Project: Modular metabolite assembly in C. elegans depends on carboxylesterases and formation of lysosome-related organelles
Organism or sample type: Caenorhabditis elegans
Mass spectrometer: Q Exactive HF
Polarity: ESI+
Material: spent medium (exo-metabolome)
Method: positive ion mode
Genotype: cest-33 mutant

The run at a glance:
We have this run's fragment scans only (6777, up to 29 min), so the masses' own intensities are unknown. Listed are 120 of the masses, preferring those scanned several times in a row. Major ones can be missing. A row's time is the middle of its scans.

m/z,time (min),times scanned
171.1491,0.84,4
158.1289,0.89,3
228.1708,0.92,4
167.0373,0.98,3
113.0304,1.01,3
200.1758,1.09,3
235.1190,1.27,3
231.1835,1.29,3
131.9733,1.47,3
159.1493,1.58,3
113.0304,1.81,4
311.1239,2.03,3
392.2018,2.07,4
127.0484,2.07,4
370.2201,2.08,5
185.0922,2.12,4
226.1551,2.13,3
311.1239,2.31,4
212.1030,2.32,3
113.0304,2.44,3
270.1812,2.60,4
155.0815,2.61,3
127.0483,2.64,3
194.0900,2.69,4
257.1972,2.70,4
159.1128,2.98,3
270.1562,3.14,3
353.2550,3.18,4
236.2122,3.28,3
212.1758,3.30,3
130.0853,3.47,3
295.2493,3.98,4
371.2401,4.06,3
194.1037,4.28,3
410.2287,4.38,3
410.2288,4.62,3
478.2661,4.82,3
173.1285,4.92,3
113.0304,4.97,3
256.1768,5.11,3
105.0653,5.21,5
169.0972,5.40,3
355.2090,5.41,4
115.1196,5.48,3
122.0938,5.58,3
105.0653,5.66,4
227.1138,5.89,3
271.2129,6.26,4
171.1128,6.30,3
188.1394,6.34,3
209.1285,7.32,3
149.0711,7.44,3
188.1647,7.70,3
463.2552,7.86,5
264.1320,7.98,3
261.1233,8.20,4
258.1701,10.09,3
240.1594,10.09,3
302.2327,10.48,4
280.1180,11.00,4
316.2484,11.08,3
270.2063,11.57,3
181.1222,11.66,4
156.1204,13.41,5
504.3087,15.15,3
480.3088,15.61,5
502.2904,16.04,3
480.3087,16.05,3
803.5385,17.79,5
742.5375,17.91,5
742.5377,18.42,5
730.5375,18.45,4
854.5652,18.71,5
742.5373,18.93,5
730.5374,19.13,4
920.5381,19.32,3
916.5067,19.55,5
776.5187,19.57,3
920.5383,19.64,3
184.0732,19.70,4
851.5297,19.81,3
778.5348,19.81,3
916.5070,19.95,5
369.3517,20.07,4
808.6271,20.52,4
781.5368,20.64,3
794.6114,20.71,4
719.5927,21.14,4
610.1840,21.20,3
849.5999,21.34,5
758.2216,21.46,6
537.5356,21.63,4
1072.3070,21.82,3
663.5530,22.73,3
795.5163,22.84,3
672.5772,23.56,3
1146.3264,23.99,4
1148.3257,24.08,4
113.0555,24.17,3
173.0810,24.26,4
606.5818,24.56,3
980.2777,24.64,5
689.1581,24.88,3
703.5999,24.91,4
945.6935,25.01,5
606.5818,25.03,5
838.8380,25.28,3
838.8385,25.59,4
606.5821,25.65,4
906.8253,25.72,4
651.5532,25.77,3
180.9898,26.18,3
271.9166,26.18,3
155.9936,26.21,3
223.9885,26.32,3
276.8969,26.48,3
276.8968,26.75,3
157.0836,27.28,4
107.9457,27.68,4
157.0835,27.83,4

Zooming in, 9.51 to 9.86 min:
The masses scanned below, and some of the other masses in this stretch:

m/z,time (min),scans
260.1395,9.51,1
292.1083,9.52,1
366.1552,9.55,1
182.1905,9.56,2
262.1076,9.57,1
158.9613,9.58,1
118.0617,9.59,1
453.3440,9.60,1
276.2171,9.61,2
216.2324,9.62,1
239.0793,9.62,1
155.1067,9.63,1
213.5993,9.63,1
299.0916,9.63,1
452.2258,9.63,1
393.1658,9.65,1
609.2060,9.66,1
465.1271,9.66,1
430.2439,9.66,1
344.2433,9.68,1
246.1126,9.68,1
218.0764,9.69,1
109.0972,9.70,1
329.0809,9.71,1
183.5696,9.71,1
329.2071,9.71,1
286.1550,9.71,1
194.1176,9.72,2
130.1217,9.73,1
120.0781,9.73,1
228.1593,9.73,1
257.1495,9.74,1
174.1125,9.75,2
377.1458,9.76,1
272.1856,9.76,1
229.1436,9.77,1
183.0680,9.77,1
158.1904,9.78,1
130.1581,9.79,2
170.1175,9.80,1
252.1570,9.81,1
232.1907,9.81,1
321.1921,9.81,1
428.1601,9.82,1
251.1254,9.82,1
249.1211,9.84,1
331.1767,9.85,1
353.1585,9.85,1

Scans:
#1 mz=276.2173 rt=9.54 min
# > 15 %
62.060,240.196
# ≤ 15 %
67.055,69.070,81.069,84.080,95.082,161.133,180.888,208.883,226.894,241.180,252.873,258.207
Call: Ion C14H30NO4+, likely [M+H]+ of C14H29NO4; structure open.
Peak assignments: 161.133 C12H17+; 84.080 C5H10N+; 81.069 C6H9+; 69.070 C5H9+; 67.055 C5H7+; 62.060 C2H8NO+

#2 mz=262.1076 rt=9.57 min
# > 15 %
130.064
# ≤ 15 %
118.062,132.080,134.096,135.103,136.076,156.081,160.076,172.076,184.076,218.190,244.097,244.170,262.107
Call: Composition C14H16NO4+; not identified further.
Peak assignments: 262.107 C14H16NO4+ (precursor); 244.097 C14H14NO3+ (loss of H2O); 184.076 C12H10NO+ (loss of C2H6O3); 172.076 C11H10NO+ (loss of C3H6O3); 160.076 C10H10NO+; 156.081 C11H10N+; 134.096 C9H12N+; 132.080 C9H10N+; 130.064 C9H8N+
Structure candidates for C14H17NO5 [M+H-H2O]+, most likely first: 0.19 iglu#1, OCC1OC(n2ccc3ccccc32)C(O)C(O)C1O; 0.05 2-(1H-indol-3-ylmethyl)oxane-2,3,4,5-tetrol, OC1COC(O)(Cc2c[nH]c3ccccc23)C(O)C1O; 0.76 not listed

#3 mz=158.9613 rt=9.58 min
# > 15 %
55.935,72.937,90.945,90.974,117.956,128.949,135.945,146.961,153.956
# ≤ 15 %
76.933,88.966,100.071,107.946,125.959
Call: Likely salt cluster ion.

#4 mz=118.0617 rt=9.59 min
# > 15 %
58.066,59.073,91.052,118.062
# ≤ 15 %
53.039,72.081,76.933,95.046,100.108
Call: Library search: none. Formula: undetermined. Neutral losses: HCN to 91.052.

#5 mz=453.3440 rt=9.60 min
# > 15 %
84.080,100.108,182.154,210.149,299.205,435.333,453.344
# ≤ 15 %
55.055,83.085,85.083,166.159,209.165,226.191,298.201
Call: Composition C24H45N4O4+; not identified further.

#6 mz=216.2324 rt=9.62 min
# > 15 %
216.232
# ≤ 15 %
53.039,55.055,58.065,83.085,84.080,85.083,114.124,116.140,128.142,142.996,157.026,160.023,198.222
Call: Ion C13H30NO+, likely [M+H]+ of C13H29NO; structure open.
Peak assignments: 216.232 C13H30NO+ (precursor); 198.222 C13H28N+ (loss of H2O); 84.080 C5H10N+; 83.085 C6H11+; 58.065 C3H8N+; 55.055 C4H7+; 53.039 C4H5+

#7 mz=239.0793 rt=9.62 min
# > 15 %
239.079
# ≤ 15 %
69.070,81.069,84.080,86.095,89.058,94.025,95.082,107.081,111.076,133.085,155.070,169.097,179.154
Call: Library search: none. Formula: undetermined. Low-mass fragments fit 107.081 C3H11N2O2+, 81.069 C6H9+, 69.070 C5H9+.

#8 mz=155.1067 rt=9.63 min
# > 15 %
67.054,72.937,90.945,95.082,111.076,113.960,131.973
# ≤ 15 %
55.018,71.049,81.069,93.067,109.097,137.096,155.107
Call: Ion C9H15O2+, likely [M+H]+ of C9H14O2; structure open. Some main peaks are unassigned, so the spectrum may be mixed.

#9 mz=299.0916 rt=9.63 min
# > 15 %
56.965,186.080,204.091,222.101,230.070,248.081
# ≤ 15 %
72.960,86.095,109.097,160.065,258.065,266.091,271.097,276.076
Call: Tentative composition C17H15O5+. This spectrum alone may not be enough to confirm it. Some main peaks are unassigned, so the spectrum may be mixed.

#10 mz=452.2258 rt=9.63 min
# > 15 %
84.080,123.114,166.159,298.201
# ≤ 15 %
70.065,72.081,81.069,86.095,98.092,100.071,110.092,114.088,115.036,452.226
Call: Tentative composition C21H35NNaO8+.
Peak assignments: 452.226 C21H35NNaO8+ (precursor); 166.159 C11H20N+; 86.095 C5H12N+; 84.080 C5H10N+; 81.069 C6H9+; 70.065 C4H8N+

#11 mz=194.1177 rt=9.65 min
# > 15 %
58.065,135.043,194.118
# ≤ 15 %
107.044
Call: Tentatively (4-carboxyphenyl)methyl-trimethylazanium, C[N+](C)(C)Cc1ccc(C(=O)O)cc1 (C11H16NO2, [M]+).
Peak assignments: 194.118 C11H16NO2+ (precursor); 135.043 C8H7O2+ (loss of C3H9N); 58.065 C3H8N+
Structure candidates for C11H16NO2 [M]+, most likely first: 0.58 (4-carboxyphenyl)methyl-trimethylazanium, C[N+](C)(C)Cc1ccc(C(=O)O)cc1; 0.06 (3-carboxyphenyl)methyl-trimethylazanium, C[N+](C)(C)Cc1cccc(C(=O)O)c1; 0.36 not listed

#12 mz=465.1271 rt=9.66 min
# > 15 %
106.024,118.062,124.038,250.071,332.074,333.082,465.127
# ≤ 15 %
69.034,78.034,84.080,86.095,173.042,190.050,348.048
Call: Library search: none. Formula: undetermined. Low-mass fragments fit 78.034 C5H4N+, 69.034 C4H5O+.

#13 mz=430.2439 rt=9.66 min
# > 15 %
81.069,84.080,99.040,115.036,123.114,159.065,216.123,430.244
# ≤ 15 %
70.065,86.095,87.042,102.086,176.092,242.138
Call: Ion C21H36NO8+, likely [M+H]+ of C21H35NO8; structure open. Another ion of the same compound would help confirm this.
Peak assignments: 430.244 C21H36NO8+ (precursor); 242.138 C12H20NO4+; 216.123 C10H18NO4+; 176.092 C7H14NO4+; 159.065 C7H11O4+; 84.080 C5H10N+; 81.069 C6H9+

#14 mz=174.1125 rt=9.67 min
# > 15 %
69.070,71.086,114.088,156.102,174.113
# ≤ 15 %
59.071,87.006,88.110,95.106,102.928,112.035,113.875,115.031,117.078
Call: Ion C8H16NO3+, likely [M+H]+ of C8H15NO3; structure open.
Peak assignments: 174.113 C8H16NO3+ (precursor); 156.102 C8H14NO2+ (loss of H2O); 71.086 C5H11+; 69.070 C5H9+
Structure candidates for C8H15NO3 [M+H]+, most likely first: 0.07 3-(3-methylbutylamino)-3-oxopropanoic acid, CC(C)CCNC(=O)CC(=O)O; 0.07 3-(2-methylbutylamino)-3-oxopropanoic acid, CCC(C)CNC(=O)CC(=O)O; 0.86 not listed

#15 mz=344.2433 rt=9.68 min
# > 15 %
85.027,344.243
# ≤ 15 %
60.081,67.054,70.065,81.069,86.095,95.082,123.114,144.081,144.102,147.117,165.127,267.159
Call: CAR 11:1;O, C18H33NO5, [M+H]+; acylcarnitine by its class-specific fragments. The places of the oxygens and of any double bond are not determined.
Peak assignments: 344.243 C18H34NO5+ (precursor); 267.159 C15H23O4+; 165.127 C11H17O+; 147.117 C11H15+; 144.081 C10H10N+; 86.095 C5H12N+; 85.027 C4H5O2+; 81.069 C6H9+; 60.081 C3H10N+

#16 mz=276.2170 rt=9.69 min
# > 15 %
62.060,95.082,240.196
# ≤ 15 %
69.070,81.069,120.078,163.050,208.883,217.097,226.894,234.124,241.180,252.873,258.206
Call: Ion C14H30NO4+, likely [M+H]+ of C14H29NO4; structure open.
Peak assignments: 258.206 C14H28NO3+ (loss of H2O); 241.180 C14H25O3+ (loss of H2O + NH3); 240.196 C14H26NO2+ (loss of 2 H2O); 81.069 C6H9+; 69.070 C5H9+; 62.060 C2H8NO+

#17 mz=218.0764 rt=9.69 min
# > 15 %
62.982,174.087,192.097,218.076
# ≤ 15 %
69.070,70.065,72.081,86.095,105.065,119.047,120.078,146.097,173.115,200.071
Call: Elutes with scan 14, and together they fit one molecule, C8H15NO3, as [M+H]+ there and [M+2Na-H]+ here. From this scan alone: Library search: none. Formula: undetermined. Neutral losses: CO2 to 174.087. Low-mass fragments fit 174.087 C6H12N3O3+.

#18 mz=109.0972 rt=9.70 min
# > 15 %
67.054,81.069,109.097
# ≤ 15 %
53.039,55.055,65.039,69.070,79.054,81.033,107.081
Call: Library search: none. Formula: undetermined.

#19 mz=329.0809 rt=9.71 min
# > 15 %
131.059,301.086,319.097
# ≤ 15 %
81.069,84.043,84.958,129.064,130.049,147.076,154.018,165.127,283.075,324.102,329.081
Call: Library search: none. Formula: undetermined. Neutral losses: CH2O2 to 283.075. Low-mass fragments fit 131.059 C8H7N2+, 130.049 C5H8NO3+.

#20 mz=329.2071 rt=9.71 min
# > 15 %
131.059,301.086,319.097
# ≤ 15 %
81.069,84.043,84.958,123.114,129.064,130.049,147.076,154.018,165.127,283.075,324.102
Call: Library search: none. Formula: undetermined. Low-mass fragments fit 130.049 C5H8NO3+.

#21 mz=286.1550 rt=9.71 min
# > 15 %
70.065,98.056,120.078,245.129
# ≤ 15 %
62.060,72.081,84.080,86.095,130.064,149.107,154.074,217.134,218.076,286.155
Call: Tentative composition C16H20N3O2+.

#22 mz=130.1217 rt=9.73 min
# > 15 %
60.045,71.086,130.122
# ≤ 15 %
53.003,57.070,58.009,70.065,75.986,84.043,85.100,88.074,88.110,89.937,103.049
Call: Ion C7H16NO+, likely [M+H]+ of C7H15NO; structure open.
Peak assignments: 130.122 C7H16NO+ (precursor); 85.100 C6H13+ (loss of CH3NO); 71.086 C5H11+ (loss of C2H5NO); 60.045 C2H6NO+ (loss of C5H10); 57.070 C4H9+ (loss of C3H7NO)

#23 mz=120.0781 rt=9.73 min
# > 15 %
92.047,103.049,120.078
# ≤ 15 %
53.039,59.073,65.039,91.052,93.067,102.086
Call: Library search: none. Formula: undetermined. Neutral losses: HCN to 93.067, C2H4 to 92.047.

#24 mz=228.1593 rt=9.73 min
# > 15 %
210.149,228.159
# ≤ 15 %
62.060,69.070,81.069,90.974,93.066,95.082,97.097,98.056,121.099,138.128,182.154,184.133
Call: Composition C12H22NO3+; not identified further.
Peak assignments: 228.159 C12H22NO3+ (precursor); 210.149 C12H20NO2+ (loss of H2O); 182.154 C11H20NO+ (loss of CH2O2); 138.128 C9H16N+ (loss of C3H6O3); 69.070 C5H9+; 62.060 C2H8NO+

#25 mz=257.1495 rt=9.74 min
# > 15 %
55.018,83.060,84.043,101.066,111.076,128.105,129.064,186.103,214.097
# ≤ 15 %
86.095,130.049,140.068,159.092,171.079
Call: Ion C12H21N2O4+, likely [M+H]+ of C12H20N2O4; structure open.

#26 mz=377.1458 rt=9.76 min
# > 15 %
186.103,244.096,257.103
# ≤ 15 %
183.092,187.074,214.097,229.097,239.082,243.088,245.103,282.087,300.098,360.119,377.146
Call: [M+H]+ of C17H20N4O6: Riboflavin, Cc1cc2nc3c(=O)[nH]c(=O)nc-3n(CC(O)C(O)C(O)CO)c2cc1C, or an isomer much like it.
Peak assignments: 377.146 C17H21N4O6+ (precursor); 244.096 C14H14NO3+; 229.097 C13H13N2O2+; 214.097 C12H12N3O+; 186.103 C11H12N3+; 183.092 C12H11N2+
Structure candidates for C17H20N4O6 [M+H]+, most likely first: 0.41 Riboflavin, Cc1cc2nc3c(=O)[nH]c(=O)nc-3n(CC(O)C(O)C(O)CO)c2cc1C; 0.59 not listed

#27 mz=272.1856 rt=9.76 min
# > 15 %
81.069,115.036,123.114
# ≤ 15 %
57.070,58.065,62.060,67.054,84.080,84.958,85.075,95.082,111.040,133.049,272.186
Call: Tentative composition C14H26NO4+. This spectrum alone may not be enough to confirm it. Some main peaks are unassigned, so the spectrum may be mixed.

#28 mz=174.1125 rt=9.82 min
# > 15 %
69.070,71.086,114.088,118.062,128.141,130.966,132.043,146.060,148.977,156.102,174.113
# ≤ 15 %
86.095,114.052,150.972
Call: Ion C8H16NO3+, likely [M+H]+ of C8H15NO3; structure open.

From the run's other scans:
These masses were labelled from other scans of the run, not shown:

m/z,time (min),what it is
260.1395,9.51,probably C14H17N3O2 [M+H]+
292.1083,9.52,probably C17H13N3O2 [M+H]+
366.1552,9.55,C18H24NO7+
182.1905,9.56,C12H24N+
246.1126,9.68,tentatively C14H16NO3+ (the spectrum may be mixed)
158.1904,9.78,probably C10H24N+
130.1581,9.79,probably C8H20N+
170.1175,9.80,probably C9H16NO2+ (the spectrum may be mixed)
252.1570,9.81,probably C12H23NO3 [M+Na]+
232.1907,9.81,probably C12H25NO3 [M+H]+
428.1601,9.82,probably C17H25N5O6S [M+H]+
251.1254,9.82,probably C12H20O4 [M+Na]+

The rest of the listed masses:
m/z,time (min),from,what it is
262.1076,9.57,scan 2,C14H16NO4+
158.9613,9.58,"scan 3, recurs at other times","probably a salt cluster ion (perhaps background, or a peak's tail)"
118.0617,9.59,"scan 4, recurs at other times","unknown (perhaps background, or a peak's tail)"
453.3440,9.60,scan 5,probably C24H45N4O4+
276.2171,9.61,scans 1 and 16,probably C14H29NO4 [M+H]+
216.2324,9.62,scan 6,probably C13H29NO [M+H]+
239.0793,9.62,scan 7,unknown
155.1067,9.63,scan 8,probably C9H14O2 [M+H]+ (the spectrum may be mixed)
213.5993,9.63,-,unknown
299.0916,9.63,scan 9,tentatively C17H15O5+ (the spectrum may be mixed)
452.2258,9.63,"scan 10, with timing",probably [M+Na]+ of the molecule that gives 430.2439 (C21H35NO8)
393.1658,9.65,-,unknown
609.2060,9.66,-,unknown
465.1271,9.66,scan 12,unknown
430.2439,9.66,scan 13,probably C21H35NO8 [M+H]+
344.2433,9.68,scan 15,"CAR 11:1;O, C18H33NO5 [M+H]+"
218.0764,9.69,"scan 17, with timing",probably [M+2Na-H]+ of the molecule that gives 174.1125 (C8H15NO3)
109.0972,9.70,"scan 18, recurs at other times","unknown (perhaps background, or a peak's tail)"
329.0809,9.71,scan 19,unknown
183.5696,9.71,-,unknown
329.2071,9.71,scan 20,unknown
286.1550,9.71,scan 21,tentatively C16H20N3O2+
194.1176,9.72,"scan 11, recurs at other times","tentatively (4-carboxyphenyl)methyl-trimethylazanium, C11H16NO2 [M]+, usually a lab contaminant (perhaps background, or a peak's tail)"
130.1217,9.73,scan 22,probably C7H15NO [M+H]+
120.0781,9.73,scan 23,unknown
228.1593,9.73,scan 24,C12H22NO3+
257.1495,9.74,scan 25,probably C12H20N2O4 [M+H]+
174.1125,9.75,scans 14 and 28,probably C8H15NO3 [M+H]+
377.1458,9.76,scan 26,"Riboflavin or an isomer, C17H20N4O6 [M+H]+"
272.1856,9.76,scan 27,tentatively C14H26NO4+ (the spectrum may be mixed)
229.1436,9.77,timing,probably [M+H]+ of the molecule that gives 251.1254 (C12H20O4)
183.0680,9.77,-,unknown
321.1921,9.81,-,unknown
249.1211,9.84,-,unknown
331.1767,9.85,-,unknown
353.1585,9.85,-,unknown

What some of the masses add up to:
- At 9.66 min, 2 masses probably come from one molecule, C21H35NO8: 430.2439 [M+H]+ and 452.2258 [M+Na]+.
- At 9.75 min, 2 masses probably come from one molecule, C8H15NO3: 174.1125 [M+H]+ and 218.0764 [M+2Na-H]+.
- At 9.82 min, 2 masses probably come from one molecule, C12H20O4: 251.1254 [M+Na]+ and 229.1436 [M+H]+.